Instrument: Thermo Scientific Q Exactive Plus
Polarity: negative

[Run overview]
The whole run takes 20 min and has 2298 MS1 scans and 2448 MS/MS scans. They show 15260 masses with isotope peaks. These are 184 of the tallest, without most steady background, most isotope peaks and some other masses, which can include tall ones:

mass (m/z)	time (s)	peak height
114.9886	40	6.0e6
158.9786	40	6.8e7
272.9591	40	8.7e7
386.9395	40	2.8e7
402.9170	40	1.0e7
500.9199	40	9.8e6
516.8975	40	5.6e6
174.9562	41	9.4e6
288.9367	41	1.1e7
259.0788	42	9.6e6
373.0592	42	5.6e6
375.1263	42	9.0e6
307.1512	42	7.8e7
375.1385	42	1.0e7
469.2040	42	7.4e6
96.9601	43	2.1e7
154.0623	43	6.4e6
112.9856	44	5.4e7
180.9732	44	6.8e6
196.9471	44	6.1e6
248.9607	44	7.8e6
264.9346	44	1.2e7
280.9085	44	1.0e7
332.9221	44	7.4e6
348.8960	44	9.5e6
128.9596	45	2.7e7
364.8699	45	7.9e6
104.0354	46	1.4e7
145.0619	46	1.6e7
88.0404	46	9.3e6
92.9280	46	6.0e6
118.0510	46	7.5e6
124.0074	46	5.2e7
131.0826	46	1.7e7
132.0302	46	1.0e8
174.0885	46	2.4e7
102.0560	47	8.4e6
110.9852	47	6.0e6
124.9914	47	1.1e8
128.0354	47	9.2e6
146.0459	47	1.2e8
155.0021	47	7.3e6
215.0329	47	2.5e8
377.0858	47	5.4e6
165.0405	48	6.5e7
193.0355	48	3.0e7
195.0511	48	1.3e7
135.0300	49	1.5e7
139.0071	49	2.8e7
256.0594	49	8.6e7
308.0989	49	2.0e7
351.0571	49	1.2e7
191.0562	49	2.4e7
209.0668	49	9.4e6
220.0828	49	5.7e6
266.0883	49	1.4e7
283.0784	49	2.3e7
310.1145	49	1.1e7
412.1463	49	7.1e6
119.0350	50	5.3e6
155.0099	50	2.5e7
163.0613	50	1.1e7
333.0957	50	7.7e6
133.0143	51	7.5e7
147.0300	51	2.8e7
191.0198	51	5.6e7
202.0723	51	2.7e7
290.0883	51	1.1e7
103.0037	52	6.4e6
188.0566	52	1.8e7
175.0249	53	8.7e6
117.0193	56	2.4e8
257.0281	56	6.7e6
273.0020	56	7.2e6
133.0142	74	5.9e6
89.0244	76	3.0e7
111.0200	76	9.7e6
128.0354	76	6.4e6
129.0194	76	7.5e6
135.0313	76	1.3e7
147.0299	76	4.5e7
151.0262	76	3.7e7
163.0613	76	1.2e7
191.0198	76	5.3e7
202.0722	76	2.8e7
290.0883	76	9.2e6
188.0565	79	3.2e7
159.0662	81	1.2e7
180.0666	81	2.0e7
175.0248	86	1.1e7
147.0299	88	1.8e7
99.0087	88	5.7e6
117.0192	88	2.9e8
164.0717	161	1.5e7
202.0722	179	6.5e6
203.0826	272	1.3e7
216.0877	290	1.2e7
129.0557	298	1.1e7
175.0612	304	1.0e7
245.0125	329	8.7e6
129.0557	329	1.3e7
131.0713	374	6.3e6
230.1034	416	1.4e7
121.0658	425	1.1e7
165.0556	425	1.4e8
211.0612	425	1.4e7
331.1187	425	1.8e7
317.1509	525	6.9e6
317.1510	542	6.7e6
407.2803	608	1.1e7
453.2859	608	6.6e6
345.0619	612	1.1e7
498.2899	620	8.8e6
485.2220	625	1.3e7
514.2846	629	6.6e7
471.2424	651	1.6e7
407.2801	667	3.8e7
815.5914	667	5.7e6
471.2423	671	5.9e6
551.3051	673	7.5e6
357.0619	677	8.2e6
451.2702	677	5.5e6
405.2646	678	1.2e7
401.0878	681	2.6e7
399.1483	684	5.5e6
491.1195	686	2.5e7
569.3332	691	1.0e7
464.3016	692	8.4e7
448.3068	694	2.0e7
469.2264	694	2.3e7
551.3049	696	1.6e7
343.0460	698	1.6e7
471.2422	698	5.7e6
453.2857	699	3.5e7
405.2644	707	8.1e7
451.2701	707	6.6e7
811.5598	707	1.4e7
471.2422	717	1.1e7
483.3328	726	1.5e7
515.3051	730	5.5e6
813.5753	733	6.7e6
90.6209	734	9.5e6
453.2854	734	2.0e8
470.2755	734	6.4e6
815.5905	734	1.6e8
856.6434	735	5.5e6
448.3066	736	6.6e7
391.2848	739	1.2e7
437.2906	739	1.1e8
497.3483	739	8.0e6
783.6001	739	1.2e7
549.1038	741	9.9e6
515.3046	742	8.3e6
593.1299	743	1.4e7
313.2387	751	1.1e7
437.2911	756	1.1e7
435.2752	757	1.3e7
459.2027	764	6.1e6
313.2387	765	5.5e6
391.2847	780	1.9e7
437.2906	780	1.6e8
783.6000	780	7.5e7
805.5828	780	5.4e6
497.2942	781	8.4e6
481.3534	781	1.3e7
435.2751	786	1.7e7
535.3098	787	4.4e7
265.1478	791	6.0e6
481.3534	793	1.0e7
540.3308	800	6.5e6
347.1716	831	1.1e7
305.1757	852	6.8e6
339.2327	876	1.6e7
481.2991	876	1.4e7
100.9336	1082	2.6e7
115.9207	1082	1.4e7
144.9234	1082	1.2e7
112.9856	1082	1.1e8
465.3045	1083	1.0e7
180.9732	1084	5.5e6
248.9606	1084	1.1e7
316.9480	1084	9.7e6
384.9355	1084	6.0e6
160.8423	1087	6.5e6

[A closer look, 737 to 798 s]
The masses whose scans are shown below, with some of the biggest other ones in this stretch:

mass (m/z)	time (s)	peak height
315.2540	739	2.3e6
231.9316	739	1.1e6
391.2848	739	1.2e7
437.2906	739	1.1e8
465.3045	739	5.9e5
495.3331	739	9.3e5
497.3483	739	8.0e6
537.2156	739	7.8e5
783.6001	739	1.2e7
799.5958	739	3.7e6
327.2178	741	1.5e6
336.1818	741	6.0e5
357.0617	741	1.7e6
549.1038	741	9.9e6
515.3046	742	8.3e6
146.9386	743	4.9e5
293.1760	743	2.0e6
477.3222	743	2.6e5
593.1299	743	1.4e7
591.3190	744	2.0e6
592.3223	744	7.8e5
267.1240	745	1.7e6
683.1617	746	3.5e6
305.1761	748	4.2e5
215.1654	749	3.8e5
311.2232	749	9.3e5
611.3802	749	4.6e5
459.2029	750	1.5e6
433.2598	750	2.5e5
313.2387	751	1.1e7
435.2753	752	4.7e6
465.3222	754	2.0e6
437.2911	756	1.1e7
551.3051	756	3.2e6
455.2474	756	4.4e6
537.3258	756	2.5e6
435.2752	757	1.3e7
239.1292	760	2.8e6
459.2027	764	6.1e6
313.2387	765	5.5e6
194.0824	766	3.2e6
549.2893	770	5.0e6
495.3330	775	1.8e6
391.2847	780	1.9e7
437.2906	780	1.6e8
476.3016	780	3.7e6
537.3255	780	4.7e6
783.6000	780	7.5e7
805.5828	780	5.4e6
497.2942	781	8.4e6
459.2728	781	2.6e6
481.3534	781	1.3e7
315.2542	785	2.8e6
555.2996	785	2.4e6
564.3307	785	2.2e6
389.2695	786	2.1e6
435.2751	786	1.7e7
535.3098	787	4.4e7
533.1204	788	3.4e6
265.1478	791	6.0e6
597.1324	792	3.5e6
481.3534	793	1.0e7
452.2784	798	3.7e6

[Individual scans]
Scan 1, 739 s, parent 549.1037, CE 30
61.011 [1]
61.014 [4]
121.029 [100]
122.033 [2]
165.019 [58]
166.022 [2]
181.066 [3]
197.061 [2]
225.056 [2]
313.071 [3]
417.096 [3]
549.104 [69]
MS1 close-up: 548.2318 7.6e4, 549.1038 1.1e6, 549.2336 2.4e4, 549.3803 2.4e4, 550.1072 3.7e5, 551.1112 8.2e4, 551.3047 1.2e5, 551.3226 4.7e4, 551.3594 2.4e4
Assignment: Tentatively O=C(O)c1ccc(C(=O)OCCOC(=O)c2ccc(C(=O)OCCOC(=O)c3ccc(C(=O)O)cc3)cc2)cc1 or a related isomer (C28H22O12, [M-H]-). Estimated probability 0.50.
Assigned peaks:
549.104: C28H21O12- precursor
165.019: C8H5O4-
121.029: C7H5O2-
Chance of each structure for C28H22O12 [M-H]-:
0.38 O=C(O)c1ccc(C(=O)OCCOC(=O)c2ccc(C(=O)OCCOC(=O)c3ccc(C(=O)O)cc3)cc2)cc1
0.62 other

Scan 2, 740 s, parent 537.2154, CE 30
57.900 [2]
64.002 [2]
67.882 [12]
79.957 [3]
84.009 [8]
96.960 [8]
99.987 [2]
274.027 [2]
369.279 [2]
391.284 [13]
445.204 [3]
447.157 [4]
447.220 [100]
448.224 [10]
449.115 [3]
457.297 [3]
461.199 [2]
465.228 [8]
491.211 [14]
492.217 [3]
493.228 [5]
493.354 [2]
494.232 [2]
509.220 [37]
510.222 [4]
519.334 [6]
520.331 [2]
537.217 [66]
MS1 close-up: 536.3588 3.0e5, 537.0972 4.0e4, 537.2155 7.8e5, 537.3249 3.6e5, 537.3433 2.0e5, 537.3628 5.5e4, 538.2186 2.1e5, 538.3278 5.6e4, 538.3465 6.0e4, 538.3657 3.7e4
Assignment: Ranked ion formulas (unconfirmed): C28H30FN4O6- 0.09. Mass differences fit CO to 509.220.

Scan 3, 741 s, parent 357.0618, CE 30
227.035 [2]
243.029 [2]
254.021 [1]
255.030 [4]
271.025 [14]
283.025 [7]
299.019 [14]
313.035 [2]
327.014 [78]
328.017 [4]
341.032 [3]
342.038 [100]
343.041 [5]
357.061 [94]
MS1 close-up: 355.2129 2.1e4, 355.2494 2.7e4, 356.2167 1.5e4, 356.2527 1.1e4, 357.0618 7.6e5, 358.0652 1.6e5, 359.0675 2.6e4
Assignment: Ion C18H13O8-, likely [M-H]- of C18H14O8; structure open. Estimated probability 0.99.
Assigned peaks:
357.061: C18H13O8- precursor
342.038: C17H10O8-•
Chance of each structure for C18H14O8 [M-H]-:
0.12 Dichotomitin, COc1cc(-c2coc3cc4c(c(O)c3c2=O)OCO4)cc(O)c1OC
0.88 other

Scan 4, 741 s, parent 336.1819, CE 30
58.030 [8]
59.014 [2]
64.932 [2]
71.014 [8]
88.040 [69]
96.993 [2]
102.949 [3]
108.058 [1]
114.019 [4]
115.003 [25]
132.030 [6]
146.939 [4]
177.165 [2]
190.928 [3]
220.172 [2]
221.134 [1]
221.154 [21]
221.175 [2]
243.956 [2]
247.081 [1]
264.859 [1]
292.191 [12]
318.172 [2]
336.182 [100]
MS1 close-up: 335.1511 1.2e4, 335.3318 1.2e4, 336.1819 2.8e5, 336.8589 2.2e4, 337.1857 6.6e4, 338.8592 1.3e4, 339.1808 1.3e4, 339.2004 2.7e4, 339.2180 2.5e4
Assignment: Ion C18H26NO5-, likely [M-H]- of C18H27NO5; structure open. Estimated probability 0.98.
Assigned peaks:
336.182: C18H26NO5- precursor
292.191: C17H26NO3- loss of CO2
221.154: C14H21O2-
132.030: C4H6NO4-
115.003: C4H3O4-
114.019: C4H4NO3-
88.040: C3H6NO2-
71.014: C3H3O2-
58.030: C2H4NO-

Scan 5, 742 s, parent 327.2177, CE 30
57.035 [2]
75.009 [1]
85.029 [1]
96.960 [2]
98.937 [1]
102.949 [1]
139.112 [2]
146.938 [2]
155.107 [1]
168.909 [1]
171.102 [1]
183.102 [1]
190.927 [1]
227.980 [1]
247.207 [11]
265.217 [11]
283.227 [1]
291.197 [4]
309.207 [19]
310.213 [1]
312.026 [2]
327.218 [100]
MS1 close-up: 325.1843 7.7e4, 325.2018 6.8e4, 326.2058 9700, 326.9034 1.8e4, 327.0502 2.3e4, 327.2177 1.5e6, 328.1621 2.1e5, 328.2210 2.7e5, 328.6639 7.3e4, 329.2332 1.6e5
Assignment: Ion C18H31O5-, likely [M-H]- of C18H32O5; structure open. Estimated probability 0.96.
Assigned peaks:
327.218: C18H31O5- precursor
309.207: C18H29O4- loss of H2O
291.197: C18H27O3- loss of 2 H2O
283.227: C17H31O3- loss of CO2
265.217: C17H29O2- loss of CH2O3
247.207: C17H27O- loss of CH4O4
183.102: C10H15O3-
171.102: C9H15O3-
155.107: C9H15O2-
139.112: C9H15O-
57.035: C3H5O-

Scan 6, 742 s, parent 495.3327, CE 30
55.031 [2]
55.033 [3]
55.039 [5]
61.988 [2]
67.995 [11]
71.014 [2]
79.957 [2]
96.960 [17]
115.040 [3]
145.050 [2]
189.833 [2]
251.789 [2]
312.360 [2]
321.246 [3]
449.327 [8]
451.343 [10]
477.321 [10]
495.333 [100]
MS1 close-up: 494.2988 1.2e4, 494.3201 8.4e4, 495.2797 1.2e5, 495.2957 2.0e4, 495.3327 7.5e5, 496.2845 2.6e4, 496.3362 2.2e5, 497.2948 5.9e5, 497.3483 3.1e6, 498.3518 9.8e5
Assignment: Ion formula probably C28H47O7-. A better scan would help confirm this.

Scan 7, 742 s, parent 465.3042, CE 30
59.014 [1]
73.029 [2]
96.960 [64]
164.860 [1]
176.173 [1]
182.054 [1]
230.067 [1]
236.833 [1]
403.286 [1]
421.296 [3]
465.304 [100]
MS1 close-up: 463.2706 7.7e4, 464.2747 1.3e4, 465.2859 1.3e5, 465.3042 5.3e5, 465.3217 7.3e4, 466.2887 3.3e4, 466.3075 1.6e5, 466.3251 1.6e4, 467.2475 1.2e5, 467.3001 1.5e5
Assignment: [M-H]- of C27H46O4S; probably cholesterol sulfate, CC(C)CCCC(C)C1CCC2C3CC=C4CC(OS(=O)(=O)O)CCC4(C)C3CCC12C or a near isomer. Estimated probability 0.82.
Assigned peaks:
465.304: C27H45O4S- precursor
96.960: HO4S-
Chance of each structure for C27H46O4S [M-H]-:
0.42 cholesterol sulfate, CC(C)CCCC(C)C1CCC2C3CC=C4CC(OS(=O)(=O)O)CCC4(C)C3CCC12C
0.04 CC(CCC(C)(C)C)C1CCC2C3CC=C4CC(OS(=O)(=O)O)CCC4(C)C3CCC12C
0.03 CC(C)CCCC(C)C1CC2C3CC=C4CC(OS(=O)(=O)O)CCC4(C)C3CCC2(C)C1
0.03 CC(C)CCCC(C)C1CCC2C3CC=C4CCCC(OS(=O)(=O)O)C4(C)C3CCC12C
0.48 other

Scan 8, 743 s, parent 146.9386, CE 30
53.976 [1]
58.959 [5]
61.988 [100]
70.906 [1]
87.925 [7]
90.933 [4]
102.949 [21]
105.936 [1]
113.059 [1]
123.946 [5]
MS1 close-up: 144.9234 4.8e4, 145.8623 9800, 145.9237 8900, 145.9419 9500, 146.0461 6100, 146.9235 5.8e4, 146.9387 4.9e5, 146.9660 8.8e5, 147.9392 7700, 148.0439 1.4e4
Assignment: Likely inorganic or metal-containing ion. A better scan would help confirm this. Estimated probability 0.78. The spectrum may be mixed.

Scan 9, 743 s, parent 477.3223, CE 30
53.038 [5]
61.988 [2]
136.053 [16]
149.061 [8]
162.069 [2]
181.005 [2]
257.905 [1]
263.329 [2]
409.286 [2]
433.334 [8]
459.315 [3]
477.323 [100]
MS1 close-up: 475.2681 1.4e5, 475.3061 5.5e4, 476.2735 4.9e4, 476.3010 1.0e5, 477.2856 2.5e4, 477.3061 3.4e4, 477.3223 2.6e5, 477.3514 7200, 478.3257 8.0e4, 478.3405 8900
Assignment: Appears at about the same time as scan 6, whose fragments include this mass, so it may be a piece formed before the scan. Without that clue: Composition C28H45O6-; not identified further. Estimated probability 0.96.
Assigned peaks:
477.323: C28H45O6- precursor
162.069: C10H10O2-•
149.061: C9H9O2-
136.053: C8H8O2-•

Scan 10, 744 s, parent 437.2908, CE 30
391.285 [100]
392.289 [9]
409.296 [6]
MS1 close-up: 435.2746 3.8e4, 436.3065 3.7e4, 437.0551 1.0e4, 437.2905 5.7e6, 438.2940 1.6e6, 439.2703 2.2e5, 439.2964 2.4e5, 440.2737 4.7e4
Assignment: Composition C25H41O6-; not identified further. Estimated probability 1.00.
Assigned peaks:
409.296: C24H41O5- loss of CO
391.285: C24H39O4- loss of CH2O2

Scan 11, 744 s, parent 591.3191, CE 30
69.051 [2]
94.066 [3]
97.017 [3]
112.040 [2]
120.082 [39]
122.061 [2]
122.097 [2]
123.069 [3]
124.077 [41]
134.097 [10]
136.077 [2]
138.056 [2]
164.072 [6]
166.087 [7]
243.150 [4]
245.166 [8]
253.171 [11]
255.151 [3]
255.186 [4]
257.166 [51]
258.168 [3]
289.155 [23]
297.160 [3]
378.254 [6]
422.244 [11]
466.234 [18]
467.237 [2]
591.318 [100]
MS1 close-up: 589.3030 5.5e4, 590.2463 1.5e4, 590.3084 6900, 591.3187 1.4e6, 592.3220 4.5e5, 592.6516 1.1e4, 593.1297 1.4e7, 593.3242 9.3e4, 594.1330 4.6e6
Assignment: Ion C33H43N4O6-, likely [M-H]- of C33H44N4O6; structure open. Estimated probability 0.98. Likely class: Tetrapyrroles and derivatives.
Assigned peaks:
591.318: C33H43N4O6- precursor
466.234: C26H32N3O5-
422.244: C25H32N3O3-
378.254: C24H32N3O-
297.160: C18H21N2O2-
289.155: C16H21N2O3-
257.166: C16H21N2O-
255.186: C17H23N2-
255.151: C16H19N2O-
253.171: C17H21N2-
245.166: C15H21N2O-
243.150: C15H19N2O-
166.087: C9H12NO2-
164.072: C9H10NO2-
138.056: C7H8NO2-
134.097: C9H12N-
124.077: C7H10NO-
122.061: C7H8NO-
120.082: C8H10N-
94.066: C6H8N-
Chance of each structure for C33H44N4O6 [M-H]-:
0.43 Urobilinogen, CCC1=C(C)C(Cc2[nH]c(Cc3[nH]c(CC4NC(=O)C(C)=C4CC)c(C)c3CCC(=O)O)c(CCC(=O)O)c2C)NC1=O
0.06 CCC1=C(C)C(Cc2[nH]c(Cc3[nH]c(CC4NC(=O)C(CC)=C4C)c(C)c3CCC(=O)O)c(CCC(=O)O)c2C)NC1=O
0.51 other

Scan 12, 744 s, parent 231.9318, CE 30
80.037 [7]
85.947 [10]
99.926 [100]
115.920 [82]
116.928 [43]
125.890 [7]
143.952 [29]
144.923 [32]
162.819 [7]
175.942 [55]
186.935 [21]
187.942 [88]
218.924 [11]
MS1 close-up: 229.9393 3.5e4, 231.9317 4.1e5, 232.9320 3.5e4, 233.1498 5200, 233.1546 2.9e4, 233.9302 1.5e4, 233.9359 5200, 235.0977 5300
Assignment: Likely inorganic or metal-containing ion. Estimated probability 0.80.

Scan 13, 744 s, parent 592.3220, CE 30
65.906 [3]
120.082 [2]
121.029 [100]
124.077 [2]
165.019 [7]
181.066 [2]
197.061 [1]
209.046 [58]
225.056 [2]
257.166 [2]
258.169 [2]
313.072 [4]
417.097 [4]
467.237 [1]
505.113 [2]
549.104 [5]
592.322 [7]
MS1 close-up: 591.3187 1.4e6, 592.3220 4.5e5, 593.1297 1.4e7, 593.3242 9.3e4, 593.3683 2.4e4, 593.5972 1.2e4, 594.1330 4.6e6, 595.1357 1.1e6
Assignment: Ion C33H43N4O6-, likely [M-H]- of C33H44N4O6; structure open. The selected precursor is its M+1 isotope peak. Estimated probability 0.92.

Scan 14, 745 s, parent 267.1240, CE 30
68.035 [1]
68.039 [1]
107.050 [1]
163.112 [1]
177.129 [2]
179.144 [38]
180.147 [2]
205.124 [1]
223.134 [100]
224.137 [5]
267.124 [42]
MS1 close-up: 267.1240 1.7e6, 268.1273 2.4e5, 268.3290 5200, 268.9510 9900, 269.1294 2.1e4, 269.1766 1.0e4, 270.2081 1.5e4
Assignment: Ion C14H19O5-, likely [M-H]- of C14H20O5; structure open. Estimated probability 0.99.
Assigned peaks:
267.124: C14H19O5- precursor
223.134: C13H19O3- loss of CO2
179.144: C12H19O- loss of C2O4
Chance of each structure for C14H20O5 [M-H]-:
0.45 CCCCCc1oc(CCC(=O)O)c(C(=O)O)c1C
0.04 2-(2-carboxyethyl)-4,5-dipropylfuran-3-carboxylic acid, CCCc1oc(CCC(=O)O)c(C(=O)O)c1CCC
0.51 other

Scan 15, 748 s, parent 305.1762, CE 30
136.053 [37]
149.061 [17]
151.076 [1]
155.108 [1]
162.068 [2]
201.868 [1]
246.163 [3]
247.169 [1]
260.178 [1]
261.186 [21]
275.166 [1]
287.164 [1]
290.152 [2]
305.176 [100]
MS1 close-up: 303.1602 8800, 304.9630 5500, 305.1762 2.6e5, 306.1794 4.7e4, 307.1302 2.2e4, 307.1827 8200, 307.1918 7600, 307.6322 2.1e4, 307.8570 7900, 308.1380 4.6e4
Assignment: Composition C18H25O4-; not identified further. Estimated probability 1.00.
Assigned peaks:
305.176: C18H25O4- precursor
261.186: C17H25O2- loss of CO2
151.076: C9H11O2-
149.061: C9H9O2-
136.053: C8H8O2-•

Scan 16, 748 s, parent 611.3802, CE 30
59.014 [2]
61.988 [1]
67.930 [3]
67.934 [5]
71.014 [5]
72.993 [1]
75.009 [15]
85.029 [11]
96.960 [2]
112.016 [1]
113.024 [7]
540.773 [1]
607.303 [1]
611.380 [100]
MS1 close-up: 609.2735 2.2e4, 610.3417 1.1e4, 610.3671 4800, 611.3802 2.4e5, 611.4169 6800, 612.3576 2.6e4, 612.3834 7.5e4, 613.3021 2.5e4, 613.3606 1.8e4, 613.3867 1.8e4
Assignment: Ion formula probably C33H55O10-. Estimated probability 0.60.
Assigned peaks:
611.380: C33H55O10- precursor
113.024: C5H5O3-
85.029: C4H5O2-
75.009: C2H3O3-
72.993: C2HO3-
71.014: C3H3O2-
59.014: C2H3O2-

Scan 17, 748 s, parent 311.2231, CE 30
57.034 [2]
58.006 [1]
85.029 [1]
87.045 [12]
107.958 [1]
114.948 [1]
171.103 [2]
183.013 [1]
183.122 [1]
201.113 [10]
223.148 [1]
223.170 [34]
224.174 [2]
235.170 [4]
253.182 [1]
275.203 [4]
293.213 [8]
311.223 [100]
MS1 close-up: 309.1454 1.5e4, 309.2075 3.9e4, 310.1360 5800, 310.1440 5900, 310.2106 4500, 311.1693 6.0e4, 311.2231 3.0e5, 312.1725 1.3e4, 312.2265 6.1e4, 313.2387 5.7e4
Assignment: Composition C18H31O4-; not identified further. Estimated probability 1.00.
Assigned peaks:
311.223: C18H31O4- precursor
293.213: C18H29O3- loss of H2O
235.170: C15H23O2- loss of C3H8O2
223.170: C14H23O2- loss of C4H8O2
201.113: C10H17O4-
171.103: C9H15O3-
87.045: C4H7O2-
57.034: C3H5O-

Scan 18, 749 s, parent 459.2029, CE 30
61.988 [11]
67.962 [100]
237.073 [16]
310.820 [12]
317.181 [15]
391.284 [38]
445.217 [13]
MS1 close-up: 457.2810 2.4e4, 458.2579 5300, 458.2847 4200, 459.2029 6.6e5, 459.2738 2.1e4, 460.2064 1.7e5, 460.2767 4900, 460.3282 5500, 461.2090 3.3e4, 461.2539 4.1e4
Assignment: Ion formula probably C25H31O8-. Some main peaks are unassigned, so the spectrum may be mixed.

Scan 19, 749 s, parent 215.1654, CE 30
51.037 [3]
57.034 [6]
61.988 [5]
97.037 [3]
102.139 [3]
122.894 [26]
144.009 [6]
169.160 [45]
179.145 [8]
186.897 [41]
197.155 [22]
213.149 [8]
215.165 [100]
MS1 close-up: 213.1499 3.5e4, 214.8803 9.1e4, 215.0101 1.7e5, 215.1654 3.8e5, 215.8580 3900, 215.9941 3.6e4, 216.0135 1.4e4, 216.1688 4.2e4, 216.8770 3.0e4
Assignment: Composition C12H23O3-; not identified further.

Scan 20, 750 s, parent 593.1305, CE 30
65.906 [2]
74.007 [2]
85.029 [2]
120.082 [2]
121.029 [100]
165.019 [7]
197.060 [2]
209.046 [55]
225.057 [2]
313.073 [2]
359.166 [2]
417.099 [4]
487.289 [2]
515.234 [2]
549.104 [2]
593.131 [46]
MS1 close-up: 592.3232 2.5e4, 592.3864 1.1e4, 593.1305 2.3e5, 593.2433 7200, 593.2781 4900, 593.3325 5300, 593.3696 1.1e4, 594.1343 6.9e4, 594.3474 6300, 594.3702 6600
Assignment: Ion C30H25O13-, likely [M-H]- of C30H26O13; structure open. Estimated probability 0.93.
Assigned peaks:
593.131: C30H25O13- precursor
209.046: C10H9O5-
165.019: C8H5O4-
121.029: C7H5O2-
Chance of each structure for C30H26O13 [M-H]-:
0.29 O=C(O)c1ccc(C(=O)OCCOC(=O)c2ccc(C(=O)OCCOC(=O)c3ccc(C(=O)OCCO)cc3)cc2)cc1
0.71 other

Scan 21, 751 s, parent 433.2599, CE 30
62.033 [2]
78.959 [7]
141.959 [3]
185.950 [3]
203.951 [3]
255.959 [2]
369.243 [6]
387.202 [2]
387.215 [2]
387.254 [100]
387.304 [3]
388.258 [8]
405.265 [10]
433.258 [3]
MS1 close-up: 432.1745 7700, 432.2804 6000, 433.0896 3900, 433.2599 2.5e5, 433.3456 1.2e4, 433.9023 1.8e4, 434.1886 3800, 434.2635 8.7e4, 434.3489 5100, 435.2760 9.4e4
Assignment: Composition C25H37O6-; not identified further. Estimated probability 0.98.
Assigned peaks:
433.258: C25H37O6- precursor
405.265: C24H37O5- loss of CO
387.254: C24H35O4- loss of CH2O2
369.243: C24H33O3- loss of CH2O2 + H2O

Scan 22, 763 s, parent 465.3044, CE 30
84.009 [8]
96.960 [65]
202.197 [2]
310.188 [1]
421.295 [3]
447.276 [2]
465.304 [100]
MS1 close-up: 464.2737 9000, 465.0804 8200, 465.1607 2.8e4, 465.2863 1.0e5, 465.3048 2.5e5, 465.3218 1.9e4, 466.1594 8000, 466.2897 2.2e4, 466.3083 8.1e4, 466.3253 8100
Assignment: Tentatively cholesterol sulfate, CC(C)CCCC(C)C1CCC2C3CC=C4CC(OS(=O)(=O)O)CCC4(C)C3CCC12C (C27H46O4S, [M-H]-). Estimated probability 0.53.
Assigned peaks:
465.304: C27H45O4S- precursor
96.960: HO4S-
Chance of each structure for C27H46O4S [M-H]-:
0.53 cholesterol sulfate, CC(C)CCCC(C)C1CCC2C3CC=C4CC(OS(=O)(=O)O)CCC4(C)C3CCC12C
0.05 5a-cholest-7-en-3b-ol sulfate, CC(C)CCCC(C)C1CCC2C3=CCC4CC(OS(=O)(=O)O)CCC4(C)C3CCC21C
0.42 other

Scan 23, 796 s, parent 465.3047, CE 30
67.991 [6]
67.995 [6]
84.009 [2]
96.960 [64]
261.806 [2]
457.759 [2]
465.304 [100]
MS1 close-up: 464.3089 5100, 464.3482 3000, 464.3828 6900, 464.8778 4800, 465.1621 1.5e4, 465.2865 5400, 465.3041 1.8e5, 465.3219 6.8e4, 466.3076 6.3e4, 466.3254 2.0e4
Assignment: Tentatively cholesterol sulfate, CC(C)CCCC(C)C1CCC2C3CC=C4CC(OS(=O)(=O)O)CCC4(C)C3CCC12C (C27H46O4S, [M-H]-). Estimated probability 0.53. Likely class: Steroids and steroid derivatives.
Assigned peaks:
465.304: C27H45O4S- precursor
96.960: HO4S-
Chance of each structure for C27H46O4S [M-H]-:
0.53 cholesterol sulfate, CC(C)CCCC(C)C1CCC2C3CC=C4CC(OS(=O)(=O)O)CCC4(C)C3CCC12C
0.05 5a-cholest-7-en-3b-ol sulfate, CC(C)CCCC(C)C1CCC2C3=CCC4CC(OS(=O)(=O)O)CCC4(C)C3CCC21C
0.42 other

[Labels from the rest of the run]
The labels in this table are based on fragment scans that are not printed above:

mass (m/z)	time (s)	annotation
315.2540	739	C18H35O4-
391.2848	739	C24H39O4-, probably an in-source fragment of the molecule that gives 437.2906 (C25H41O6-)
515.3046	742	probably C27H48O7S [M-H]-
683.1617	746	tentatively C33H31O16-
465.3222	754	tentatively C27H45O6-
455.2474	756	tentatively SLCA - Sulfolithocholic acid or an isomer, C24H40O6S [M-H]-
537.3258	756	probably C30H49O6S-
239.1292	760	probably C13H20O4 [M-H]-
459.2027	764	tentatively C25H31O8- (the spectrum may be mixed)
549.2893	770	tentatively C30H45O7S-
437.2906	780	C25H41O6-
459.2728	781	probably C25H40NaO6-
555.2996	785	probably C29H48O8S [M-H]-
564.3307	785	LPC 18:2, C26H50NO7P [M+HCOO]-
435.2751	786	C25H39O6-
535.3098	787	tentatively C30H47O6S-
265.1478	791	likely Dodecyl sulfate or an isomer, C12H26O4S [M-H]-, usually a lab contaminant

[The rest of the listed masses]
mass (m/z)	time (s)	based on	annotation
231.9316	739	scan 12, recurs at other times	probably an inorganic or metal-containing ion (perhaps background, or a peak's tail)
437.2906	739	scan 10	C25H41O6-
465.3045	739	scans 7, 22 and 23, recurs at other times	likely cholesterol sulfate or an isomer, C27H46O4S [M-H]- (perhaps background, or a peak's tail)
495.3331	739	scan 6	tentatively C28H47O7-
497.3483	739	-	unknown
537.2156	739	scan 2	unknown
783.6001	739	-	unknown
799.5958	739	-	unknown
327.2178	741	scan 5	probably C18H32O5 [M-H]-
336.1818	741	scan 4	probably C18H27NO5 [M-H]-
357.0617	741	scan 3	probably C18H14O8 [M-H]-
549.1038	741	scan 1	tentatively O=C(O)c1ccc(C(=O)OCCOC(=O)c2ccc(C(=O)OCCOC(=O)c3ccc(C(=O)O)cc3)cc2)cc1 or an isomer, C28H22O12 [M-H]-, usually a lab contaminant
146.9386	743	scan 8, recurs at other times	probably an inorganic or metal-containing ion (perhaps background, or a peak's tail)
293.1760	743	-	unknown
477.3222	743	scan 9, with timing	C28H45O6-, probably an in-source fragment of the molecule that gives 495.3331 (tentatively C28H47O7-)
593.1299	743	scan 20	probably C30H26O13 [M-H]-
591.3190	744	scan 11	probably C33H44N4O6 [M-H]-
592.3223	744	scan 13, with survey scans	probably an isotope peak of 591.3190
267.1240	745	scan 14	probably C14H20O5 [M-H]-
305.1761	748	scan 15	C18H25O4-
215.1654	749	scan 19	probably C12H23O3-
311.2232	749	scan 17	C18H31O4-
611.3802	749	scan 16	tentatively C33H55O10-
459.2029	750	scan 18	tentatively C25H31O8- (the spectrum may be mixed)
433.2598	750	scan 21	C25H37O6-
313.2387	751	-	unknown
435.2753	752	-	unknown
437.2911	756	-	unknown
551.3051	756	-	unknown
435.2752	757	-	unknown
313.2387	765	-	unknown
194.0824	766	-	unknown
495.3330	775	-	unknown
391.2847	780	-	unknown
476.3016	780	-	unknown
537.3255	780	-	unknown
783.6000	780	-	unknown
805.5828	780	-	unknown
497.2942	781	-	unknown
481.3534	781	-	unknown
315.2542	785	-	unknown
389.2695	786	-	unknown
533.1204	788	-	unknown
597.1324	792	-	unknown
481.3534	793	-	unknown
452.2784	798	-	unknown